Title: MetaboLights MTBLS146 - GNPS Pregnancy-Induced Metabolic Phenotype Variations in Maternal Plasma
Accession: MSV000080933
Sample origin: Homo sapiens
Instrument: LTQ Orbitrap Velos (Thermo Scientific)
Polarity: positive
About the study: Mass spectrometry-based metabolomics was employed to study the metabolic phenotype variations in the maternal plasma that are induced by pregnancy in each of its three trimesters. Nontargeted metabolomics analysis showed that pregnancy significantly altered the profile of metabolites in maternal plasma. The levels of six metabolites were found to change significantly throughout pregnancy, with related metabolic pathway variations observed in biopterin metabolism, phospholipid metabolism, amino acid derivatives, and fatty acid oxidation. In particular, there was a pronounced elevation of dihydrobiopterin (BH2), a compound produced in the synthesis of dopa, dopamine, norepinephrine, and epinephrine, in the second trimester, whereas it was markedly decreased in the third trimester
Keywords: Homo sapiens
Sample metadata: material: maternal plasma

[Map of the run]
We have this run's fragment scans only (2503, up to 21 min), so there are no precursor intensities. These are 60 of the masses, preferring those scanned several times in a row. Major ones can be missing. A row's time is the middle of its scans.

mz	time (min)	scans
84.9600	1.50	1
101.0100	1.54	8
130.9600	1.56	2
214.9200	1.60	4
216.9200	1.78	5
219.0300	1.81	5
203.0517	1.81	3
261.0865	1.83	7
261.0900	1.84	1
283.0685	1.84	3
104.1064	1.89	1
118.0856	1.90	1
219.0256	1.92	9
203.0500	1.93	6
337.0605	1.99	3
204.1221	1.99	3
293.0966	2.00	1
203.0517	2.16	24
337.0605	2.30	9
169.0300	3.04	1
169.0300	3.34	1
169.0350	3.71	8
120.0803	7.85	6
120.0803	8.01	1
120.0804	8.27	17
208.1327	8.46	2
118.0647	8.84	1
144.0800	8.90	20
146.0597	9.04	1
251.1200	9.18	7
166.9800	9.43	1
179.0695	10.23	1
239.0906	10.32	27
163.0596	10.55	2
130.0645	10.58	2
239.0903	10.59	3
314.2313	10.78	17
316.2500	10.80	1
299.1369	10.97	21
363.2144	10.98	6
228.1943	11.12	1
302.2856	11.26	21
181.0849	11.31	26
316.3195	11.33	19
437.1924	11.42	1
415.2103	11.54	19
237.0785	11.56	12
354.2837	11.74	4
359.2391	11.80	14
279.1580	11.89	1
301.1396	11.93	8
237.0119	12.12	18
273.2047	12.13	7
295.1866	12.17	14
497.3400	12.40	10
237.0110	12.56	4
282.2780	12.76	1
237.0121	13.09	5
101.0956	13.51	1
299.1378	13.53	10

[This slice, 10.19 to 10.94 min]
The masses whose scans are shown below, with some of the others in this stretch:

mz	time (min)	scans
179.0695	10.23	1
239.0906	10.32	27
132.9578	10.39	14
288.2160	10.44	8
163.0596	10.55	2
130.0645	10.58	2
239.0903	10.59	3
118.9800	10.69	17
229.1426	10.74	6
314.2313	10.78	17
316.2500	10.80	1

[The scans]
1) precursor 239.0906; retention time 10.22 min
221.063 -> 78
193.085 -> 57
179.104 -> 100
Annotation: Ion formula probably C12H15O5+. A better scan would help confirm this. Much of the strong signal is not assigned to this ion.

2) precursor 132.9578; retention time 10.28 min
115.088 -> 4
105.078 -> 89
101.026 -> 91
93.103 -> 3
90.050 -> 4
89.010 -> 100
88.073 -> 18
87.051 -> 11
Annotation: Likely inorganic or metal-containing ion. A better scan would help confirm this. Confidence 0.73.

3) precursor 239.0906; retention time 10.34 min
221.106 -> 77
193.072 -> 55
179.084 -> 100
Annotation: Ion formula probably C12H15O5+. A better scan would help confirm this. Much of the strong signal is not assigned to this ion.

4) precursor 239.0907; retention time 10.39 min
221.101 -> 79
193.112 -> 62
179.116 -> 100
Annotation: Ion formula probably C12H15O5+. A better scan would help confirm this. Much of the strong signal is not assigned to this ion.

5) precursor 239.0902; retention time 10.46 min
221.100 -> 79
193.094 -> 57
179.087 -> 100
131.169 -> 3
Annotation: Ion formula probably C12H15O5+. A better scan would help confirm this. Much of the strong signal is not assigned to this ion.

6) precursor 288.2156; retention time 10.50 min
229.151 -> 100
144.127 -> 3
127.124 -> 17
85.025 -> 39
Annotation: Ion formula probably C15H30NO4+. A better scan would help confirm this. Much of the strong signal is not assigned to this ion.

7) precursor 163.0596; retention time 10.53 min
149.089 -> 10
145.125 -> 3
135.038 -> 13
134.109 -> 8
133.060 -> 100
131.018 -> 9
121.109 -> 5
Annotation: Ion formula probably C6H11O5+. A better scan would help confirm this. Much of the strong signal is not assigned to this ion.

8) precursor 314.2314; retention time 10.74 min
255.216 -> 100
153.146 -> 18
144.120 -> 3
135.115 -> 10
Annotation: Ion formula probably C17H32NO4+. A better scan would help confirm this. Much of the strong signal is not assigned to this ion.

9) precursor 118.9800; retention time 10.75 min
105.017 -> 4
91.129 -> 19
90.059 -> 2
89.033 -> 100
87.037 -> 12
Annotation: Likely inorganic or metal-containing ion. A better scan would help confirm this. Confidence 0.78.

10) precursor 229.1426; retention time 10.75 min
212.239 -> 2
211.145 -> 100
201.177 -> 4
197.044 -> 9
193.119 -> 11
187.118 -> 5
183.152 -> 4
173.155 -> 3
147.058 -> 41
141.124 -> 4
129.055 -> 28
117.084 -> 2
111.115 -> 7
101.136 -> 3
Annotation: The ion is C12H21O4+. A better scan would help confirm this. Much of the strong signal is not assigned to this ion.

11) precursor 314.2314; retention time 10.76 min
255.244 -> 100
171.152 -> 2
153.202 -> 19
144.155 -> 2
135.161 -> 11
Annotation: Ion formula probably C17H32NO4+. A better scan would help confirm this. Much of the strong signal is not assigned to this ion.

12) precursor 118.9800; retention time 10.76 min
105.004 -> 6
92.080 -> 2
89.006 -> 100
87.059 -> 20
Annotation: Likely inorganic or metal-containing ion. A better scan would help confirm this. Confidence 0.78.

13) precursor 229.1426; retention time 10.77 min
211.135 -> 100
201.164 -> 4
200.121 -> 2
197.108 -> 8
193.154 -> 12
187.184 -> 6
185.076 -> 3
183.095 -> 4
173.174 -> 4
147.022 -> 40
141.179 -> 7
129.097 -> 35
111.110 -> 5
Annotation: Ion formula probably C12H21O4+. A better scan would help confirm this.

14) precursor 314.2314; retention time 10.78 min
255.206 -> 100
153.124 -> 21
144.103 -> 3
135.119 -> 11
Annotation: Ion formula probably C17H32NO4+. A better scan would help confirm this. Much of the strong signal is not assigned to this ion.

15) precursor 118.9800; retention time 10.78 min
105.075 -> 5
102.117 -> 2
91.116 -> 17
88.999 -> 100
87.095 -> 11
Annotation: Likely inorganic or metal-containing ion. A better scan would help confirm this. Confidence 0.78.

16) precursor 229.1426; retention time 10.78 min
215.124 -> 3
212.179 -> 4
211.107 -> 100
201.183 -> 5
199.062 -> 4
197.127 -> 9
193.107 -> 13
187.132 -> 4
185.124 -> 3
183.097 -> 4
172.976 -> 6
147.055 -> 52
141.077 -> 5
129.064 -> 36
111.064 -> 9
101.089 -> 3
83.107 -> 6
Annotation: The ion is C12H21O4+. A better scan would help confirm this. Much of the strong signal is not assigned to this ion.

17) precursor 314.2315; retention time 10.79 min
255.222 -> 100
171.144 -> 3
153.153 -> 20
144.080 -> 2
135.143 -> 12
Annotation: Ion formula probably C17H32NO4+. A better scan would help confirm this. Confidence 0.72.

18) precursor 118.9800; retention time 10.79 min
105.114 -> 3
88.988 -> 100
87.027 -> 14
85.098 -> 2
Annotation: Likely inorganic or metal-containing ion. A better scan would help confirm this. Confidence 0.78.

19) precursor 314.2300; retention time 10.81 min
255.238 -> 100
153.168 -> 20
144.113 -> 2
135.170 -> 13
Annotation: Ion formula probably C17H32NO4+. A better scan would help confirm this. Much of the strong signal is not assigned to this ion.

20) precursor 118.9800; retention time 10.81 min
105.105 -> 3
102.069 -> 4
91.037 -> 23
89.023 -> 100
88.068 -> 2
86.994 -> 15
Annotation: Likely inorganic or metal-containing ion. A better scan would help confirm this. Confidence 0.78.

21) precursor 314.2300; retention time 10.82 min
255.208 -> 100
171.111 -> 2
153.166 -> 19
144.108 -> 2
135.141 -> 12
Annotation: Ion formula probably C17H32NO4+. A better scan would help confirm this. Much of the strong signal is not assigned to this ion.

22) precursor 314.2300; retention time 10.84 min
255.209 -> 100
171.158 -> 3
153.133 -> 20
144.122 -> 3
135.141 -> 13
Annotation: Ion formula probably C17H32NO4+. A better scan would help confirm this. Much of the strong signal is not assigned to this ion.

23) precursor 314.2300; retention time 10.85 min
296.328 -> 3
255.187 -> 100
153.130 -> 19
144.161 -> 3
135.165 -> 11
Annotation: Ion formula probably C17H32NO4+. A better scan would help confirm this. Much of the strong signal is not assigned to this ion.

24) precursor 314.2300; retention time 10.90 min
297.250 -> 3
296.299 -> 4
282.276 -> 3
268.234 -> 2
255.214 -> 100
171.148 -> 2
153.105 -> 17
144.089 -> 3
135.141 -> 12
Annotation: Ion formula probably C17H32NO4+. A better scan would help confirm this. Much of the strong signal is not assigned to this ion.

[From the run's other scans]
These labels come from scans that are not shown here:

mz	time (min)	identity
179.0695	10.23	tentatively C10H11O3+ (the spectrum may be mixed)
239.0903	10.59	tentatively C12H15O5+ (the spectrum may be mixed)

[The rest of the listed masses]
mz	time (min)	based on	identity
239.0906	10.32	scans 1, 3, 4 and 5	tentatively C12H15O5+ (the spectrum may be mixed)
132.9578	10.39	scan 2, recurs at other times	probably an inorganic or metal-containing ion (perhaps background, or a peak's tail)
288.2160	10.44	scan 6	tentatively C15H30NO4+ (the spectrum may be mixed)
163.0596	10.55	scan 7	tentatively C6H11O5+ (the spectrum may be mixed)
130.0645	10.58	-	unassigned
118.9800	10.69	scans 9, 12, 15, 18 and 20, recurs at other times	probably an inorganic or metal-containing ion (perhaps background, or a peak's tail)
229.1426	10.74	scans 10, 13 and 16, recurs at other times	probably C12H21O4+ (the spectrum may be mixed) (perhaps background, or a peak's tail)
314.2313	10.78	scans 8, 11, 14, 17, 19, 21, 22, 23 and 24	tentatively C17H32NO4+ (the spectrum may be mixed)
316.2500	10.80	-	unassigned